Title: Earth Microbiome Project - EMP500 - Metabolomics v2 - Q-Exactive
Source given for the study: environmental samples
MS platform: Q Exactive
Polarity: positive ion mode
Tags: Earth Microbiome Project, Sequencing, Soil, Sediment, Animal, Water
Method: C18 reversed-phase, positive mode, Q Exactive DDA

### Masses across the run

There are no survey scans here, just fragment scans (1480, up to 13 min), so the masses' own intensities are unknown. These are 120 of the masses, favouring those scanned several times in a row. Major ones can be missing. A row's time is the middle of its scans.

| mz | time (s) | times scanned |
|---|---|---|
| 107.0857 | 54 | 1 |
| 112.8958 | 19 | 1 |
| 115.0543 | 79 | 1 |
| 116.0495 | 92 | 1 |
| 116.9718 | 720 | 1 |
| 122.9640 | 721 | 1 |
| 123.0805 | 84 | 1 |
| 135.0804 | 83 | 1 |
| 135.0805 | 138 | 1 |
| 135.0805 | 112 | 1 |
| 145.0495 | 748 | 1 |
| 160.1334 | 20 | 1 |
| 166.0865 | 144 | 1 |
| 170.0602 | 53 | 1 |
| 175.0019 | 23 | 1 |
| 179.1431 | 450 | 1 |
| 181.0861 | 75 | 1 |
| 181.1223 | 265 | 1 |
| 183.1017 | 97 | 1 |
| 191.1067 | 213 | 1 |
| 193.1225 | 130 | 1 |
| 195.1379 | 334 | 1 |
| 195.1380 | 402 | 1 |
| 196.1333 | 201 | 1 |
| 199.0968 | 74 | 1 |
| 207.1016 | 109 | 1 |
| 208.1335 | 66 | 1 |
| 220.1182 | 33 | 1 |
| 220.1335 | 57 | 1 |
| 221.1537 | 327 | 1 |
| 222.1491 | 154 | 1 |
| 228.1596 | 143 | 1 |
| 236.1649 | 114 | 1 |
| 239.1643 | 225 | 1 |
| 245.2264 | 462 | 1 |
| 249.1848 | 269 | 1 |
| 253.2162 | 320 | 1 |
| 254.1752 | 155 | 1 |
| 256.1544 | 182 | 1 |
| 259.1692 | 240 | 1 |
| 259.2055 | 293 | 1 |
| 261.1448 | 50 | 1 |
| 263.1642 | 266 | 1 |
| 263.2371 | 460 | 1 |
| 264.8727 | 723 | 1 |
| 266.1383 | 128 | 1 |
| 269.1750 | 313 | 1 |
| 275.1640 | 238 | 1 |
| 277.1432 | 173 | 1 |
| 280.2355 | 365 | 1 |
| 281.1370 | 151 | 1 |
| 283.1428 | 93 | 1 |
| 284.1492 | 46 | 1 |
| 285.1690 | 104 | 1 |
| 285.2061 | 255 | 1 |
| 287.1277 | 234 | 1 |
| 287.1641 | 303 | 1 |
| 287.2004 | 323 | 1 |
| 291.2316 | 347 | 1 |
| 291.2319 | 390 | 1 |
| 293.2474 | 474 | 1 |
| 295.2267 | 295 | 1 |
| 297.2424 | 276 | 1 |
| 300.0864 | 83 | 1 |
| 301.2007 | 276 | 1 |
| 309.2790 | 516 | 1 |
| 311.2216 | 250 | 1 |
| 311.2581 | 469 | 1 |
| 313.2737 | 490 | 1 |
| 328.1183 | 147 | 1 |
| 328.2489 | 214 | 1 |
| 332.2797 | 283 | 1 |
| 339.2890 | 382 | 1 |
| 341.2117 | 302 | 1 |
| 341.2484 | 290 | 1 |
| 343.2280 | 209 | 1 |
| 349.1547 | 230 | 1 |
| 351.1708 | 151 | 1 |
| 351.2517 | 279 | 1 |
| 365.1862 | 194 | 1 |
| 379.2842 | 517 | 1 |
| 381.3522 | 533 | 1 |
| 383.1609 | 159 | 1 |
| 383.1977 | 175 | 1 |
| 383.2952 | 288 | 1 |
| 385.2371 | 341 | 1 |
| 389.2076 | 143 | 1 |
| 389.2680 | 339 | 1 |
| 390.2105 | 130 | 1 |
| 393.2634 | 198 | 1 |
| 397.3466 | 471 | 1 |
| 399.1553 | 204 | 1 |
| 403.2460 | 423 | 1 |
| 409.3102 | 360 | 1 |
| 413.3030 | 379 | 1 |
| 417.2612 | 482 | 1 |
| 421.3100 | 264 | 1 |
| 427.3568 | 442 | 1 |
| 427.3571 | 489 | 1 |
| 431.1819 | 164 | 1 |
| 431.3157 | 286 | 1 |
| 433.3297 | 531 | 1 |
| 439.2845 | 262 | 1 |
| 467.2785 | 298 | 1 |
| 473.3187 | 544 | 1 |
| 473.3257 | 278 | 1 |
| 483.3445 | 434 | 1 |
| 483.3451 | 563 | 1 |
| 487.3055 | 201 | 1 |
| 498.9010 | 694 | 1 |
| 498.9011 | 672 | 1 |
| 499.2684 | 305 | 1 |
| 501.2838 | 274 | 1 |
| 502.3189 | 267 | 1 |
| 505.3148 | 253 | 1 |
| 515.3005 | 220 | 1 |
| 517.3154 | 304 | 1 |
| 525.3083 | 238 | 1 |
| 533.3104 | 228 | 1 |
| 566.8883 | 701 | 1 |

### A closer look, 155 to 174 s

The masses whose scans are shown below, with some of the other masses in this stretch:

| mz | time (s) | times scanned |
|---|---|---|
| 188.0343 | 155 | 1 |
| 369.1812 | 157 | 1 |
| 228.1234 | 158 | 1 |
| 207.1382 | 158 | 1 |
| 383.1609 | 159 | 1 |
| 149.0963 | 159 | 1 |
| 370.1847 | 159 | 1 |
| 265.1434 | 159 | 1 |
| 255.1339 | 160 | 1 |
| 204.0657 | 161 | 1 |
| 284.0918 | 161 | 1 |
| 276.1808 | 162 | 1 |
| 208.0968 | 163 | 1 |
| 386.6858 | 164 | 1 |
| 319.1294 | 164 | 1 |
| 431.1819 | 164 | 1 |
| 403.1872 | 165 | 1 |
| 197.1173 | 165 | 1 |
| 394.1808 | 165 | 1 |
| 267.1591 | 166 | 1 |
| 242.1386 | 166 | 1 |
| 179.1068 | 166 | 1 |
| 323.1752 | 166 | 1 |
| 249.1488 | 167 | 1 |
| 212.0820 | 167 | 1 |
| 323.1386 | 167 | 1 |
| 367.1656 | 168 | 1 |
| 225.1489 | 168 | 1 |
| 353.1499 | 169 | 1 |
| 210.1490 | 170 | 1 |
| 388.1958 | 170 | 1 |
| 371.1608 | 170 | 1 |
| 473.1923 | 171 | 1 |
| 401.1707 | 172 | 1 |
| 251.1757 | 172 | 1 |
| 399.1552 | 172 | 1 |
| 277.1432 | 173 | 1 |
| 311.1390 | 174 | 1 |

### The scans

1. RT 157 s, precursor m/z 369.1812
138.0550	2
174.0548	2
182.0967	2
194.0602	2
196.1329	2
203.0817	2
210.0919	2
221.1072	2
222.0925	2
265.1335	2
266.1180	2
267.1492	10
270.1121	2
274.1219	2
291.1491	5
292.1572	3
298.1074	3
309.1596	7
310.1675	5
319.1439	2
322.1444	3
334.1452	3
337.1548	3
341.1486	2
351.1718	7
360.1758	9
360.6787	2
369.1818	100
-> Likely formula C21H24N2O4 ([M+H]+, ion C21H25N2O4+).

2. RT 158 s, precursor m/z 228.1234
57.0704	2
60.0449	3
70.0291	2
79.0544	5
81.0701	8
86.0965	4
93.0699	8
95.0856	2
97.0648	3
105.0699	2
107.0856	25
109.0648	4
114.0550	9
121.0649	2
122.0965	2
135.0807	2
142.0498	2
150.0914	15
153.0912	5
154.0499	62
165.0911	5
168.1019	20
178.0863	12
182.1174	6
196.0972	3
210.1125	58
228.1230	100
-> The ion is C11H18NO4+.

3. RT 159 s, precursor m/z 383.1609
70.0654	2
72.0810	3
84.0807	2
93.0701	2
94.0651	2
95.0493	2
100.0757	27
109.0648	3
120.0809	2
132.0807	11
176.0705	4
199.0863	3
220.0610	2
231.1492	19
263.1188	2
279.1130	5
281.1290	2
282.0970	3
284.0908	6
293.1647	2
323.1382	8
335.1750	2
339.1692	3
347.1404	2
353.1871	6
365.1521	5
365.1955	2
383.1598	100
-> Ion formula probably C21H23N2O5+.

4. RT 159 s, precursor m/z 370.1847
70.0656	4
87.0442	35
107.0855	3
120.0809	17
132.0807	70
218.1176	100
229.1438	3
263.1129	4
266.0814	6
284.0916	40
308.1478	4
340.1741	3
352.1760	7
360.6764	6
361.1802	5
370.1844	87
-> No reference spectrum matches. No confident formula. Fragments with one fitting formula: 132.0807 C9H10N+, 120.0809 C8H10N+, 87.0442 C4H7O2+.

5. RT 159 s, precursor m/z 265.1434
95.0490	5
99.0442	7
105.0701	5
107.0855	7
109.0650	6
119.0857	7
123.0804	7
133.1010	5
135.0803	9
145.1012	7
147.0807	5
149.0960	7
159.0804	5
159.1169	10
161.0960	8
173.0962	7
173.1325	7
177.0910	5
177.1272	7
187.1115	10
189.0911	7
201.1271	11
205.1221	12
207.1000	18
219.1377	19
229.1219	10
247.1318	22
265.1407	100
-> artemisinin, C15H22O5, [M+H-H2O]+, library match (level 2). SMILES CC1CCC2C(C)C(=O)OC3OC4(C)CCC1C32OO4 No standard was run, so an isomer is possible. Compound class: Lipids and lipid-like molecules / Prenol lipids.

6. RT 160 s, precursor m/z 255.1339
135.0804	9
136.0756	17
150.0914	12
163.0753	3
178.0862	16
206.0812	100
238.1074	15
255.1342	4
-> Likely formula C12H15NO4 ([M+NH4]+, ion C12H19N2O4+).

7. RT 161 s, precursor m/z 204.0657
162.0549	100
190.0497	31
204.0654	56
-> Likely formula C11H9NO3 ([M+H]+, ion C11H10NO3+). Likely class: Quinolines and derivatives.
Candidates for C11H9NO3 [M+H]+, with the chance of each: methyl 4-oxo-1H-quinoline-2-carboxylate, COC(=O)c1cc(=O)c2ccccc2[nH]1, p=0.25 | other, p=0.75

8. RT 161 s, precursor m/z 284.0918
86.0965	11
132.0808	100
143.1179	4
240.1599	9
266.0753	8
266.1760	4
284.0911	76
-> Likely formula C16H13NO4 ([M+H]+, ion C16H14NO4+).

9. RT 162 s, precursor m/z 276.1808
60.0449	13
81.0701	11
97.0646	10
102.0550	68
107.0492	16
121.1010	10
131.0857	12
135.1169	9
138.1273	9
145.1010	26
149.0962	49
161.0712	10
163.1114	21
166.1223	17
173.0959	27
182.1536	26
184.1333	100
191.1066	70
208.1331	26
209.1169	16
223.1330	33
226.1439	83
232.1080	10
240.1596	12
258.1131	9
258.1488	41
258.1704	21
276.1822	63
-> Likely formula C13H25NO5 ([M+H]+, ion C13H26NO5+).

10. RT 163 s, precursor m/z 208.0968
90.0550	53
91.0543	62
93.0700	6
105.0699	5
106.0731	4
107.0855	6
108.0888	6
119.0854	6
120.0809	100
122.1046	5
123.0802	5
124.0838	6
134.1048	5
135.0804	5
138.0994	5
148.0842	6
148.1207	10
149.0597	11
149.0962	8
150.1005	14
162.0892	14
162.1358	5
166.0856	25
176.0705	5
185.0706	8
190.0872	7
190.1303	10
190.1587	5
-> Likely formula C11H13NO3 ([M+H]+, ion C11H14NO3+). Likely class: Carboxylic acids and derivatives.
Candidates for C11H13NO3 [M+H]+, with the chance of each: N-acetylphenylalanine, CC(=O)NC(Cc1ccccc1)C(=O)O, p=0.24 | other, p=0.76

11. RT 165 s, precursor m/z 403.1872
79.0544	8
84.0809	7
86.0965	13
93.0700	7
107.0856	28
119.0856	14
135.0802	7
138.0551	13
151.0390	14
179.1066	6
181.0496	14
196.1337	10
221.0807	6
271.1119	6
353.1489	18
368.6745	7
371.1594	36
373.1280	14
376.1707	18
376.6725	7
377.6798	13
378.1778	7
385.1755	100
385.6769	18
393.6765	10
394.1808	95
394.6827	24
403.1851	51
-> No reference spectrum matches. No confident formula. Neutral losses: H2O to 385.1755. Fragments with one fitting formula: 138.0551 C7H8NO2+, 119.0856 C9H11+, 107.0856 C8H11+, 86.0965 C5H12N+, 79.0544 C6H7+.

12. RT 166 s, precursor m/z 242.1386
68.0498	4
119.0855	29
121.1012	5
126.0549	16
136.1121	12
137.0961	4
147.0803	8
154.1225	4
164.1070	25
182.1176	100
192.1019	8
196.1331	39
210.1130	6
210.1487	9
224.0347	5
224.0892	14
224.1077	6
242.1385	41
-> The ion is C12H20NO4+. Likely class: Carboxylic acids and derivatives.

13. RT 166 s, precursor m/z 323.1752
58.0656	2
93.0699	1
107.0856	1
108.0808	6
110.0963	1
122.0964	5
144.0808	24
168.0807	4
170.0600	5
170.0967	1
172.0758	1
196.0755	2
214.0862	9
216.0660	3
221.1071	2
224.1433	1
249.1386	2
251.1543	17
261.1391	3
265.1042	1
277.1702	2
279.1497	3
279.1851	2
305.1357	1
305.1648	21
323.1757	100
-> The ion is C20H23N2O2+.

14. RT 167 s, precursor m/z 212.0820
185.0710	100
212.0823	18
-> Likely formula C12H9N3O ([M+H]+, ion C12H10N3O+).
Candidates for C12H9N3O [M+H]+, with the chance of each: 9H-pyrido[3,4-b]indole-3-carboxamide, NC(=O)c1cc2c(cn1)[nH]c1ccccc12, p=0.18 | 9H-Pyrido[3,4-b]indole-1-carboxamide, NC(=O)c1nccc2c1[nH]c1ccccc12, p=0.17 | other, p=0.65

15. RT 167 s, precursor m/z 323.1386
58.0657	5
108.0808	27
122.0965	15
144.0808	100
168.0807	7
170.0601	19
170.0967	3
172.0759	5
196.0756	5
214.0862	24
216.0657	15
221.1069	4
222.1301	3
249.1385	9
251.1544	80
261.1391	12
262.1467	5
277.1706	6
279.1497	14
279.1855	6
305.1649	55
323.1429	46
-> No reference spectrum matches. No confident formula. Neutral losses: CO2 to 279.1497. Fragments with one fitting formula: 144.0808 C10H10N+, 122.0965 C8H12N+, 108.0808 C7H10N+, 58.0657 C3H8N+.

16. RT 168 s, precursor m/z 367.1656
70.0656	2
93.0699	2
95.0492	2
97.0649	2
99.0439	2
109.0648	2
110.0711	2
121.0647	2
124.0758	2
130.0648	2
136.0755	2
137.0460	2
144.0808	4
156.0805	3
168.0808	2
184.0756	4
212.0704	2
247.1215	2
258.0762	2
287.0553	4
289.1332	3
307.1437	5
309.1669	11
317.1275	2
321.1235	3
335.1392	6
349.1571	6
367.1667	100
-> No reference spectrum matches. No confident formula. Neutral losses: CH4O to 335.1392, C2H6O to 321.1235, C2H4O2 to 307.1437. Fragments with one fitting formula: 156.0805 C11H10N+, 144.0808 C10H10N+, 137.0460 C5H5N4O+, 121.0647 C8H9O+, 93.0699 C7H9+.

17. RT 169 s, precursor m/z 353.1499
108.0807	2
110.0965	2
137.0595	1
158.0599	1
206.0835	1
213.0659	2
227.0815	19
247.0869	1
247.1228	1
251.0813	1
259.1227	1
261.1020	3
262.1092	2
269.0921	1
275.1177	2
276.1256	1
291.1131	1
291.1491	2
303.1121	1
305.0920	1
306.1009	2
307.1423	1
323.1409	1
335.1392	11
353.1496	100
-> The ion is C20H21N2O4+.

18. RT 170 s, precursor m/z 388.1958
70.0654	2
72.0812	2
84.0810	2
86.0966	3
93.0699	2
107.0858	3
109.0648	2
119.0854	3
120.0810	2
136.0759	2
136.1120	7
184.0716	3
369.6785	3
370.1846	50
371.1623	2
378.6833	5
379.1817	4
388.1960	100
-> Ion formula probably C18H30NO8+. This spectrum alone may not be enough to confirm it.

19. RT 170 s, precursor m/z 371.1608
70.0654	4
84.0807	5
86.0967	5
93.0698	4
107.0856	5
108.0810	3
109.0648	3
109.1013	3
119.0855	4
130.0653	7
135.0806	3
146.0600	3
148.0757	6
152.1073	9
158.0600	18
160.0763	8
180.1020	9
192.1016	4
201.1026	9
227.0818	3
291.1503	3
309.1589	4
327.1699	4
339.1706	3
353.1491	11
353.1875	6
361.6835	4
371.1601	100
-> Ion formula probably C20H23N2O5+.

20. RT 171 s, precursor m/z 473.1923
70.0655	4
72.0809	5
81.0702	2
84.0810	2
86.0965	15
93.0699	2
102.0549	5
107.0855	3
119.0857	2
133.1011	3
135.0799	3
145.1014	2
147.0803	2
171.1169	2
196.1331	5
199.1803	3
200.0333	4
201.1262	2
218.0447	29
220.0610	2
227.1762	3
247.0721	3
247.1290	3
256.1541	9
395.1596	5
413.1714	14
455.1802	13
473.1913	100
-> Ion formula probably C24H29N2O8+.

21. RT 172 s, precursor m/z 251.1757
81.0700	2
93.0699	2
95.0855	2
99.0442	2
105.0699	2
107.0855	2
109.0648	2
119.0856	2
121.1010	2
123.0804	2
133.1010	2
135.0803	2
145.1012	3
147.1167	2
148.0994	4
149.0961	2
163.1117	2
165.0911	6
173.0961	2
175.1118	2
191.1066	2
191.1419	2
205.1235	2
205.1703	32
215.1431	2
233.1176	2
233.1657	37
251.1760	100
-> The ion is C14H23N2O2+.

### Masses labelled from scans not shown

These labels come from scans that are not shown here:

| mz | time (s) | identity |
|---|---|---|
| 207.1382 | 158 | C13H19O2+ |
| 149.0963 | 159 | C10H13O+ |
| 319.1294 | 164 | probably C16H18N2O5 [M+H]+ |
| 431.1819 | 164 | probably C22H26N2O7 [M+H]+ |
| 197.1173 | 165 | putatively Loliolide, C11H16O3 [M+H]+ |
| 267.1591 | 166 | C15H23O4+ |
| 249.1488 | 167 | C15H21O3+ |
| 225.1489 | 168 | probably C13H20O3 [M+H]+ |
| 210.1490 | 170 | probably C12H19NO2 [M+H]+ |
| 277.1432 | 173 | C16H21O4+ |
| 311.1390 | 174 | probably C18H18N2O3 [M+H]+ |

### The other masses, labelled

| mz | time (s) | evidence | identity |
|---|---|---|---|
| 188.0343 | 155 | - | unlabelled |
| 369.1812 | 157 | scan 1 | probably C21H24N2O4 [M+H]+ |
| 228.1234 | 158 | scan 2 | C11H18NO4+ |
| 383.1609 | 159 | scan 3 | tentatively C21H23N2O5+ |
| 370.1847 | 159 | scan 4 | unlabelled |
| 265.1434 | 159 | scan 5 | putatively artemisinin, C15H22O5 [M+H-H2O]+ |
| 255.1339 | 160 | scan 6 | probably C12H15NO4 [M+NH4]+ |
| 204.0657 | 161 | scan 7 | probably C11H9NO3 [M+H]+ |
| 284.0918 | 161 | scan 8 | probably C16H13NO4 [M+H]+ |
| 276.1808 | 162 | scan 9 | probably C13H25NO5 [M+H]+ |
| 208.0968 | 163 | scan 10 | probably C11H13NO3 [M+H]+ |
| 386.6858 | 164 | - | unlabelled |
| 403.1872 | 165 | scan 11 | unlabelled |
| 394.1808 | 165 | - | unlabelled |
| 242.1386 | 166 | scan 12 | C12H20NO4+ |
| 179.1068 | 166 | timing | probably [M+H-H2O]+ of the molecule that gives 197.1173 (putatively Loliolide) |
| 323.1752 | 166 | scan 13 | C20H23N2O2+ |
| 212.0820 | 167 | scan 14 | probably C12H9N3O [M+H]+ |
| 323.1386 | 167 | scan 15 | unlabelled |
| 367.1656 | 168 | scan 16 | unlabelled |
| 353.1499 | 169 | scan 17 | C20H21N2O4+ |
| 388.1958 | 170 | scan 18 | tentatively C18H30NO8+ |
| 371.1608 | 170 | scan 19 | tentatively C20H23N2O5+ |
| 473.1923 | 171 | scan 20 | tentatively C24H29N2O8+ |
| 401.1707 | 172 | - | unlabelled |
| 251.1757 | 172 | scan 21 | C14H23N2O2+ |
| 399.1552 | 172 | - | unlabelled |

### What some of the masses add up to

- At 165 s, 2 masses probably come from one molecule, putatively Loliolide (C11H16O3): 197.1173 [M+H]+ and 179.1068 [M+H-H2O]+.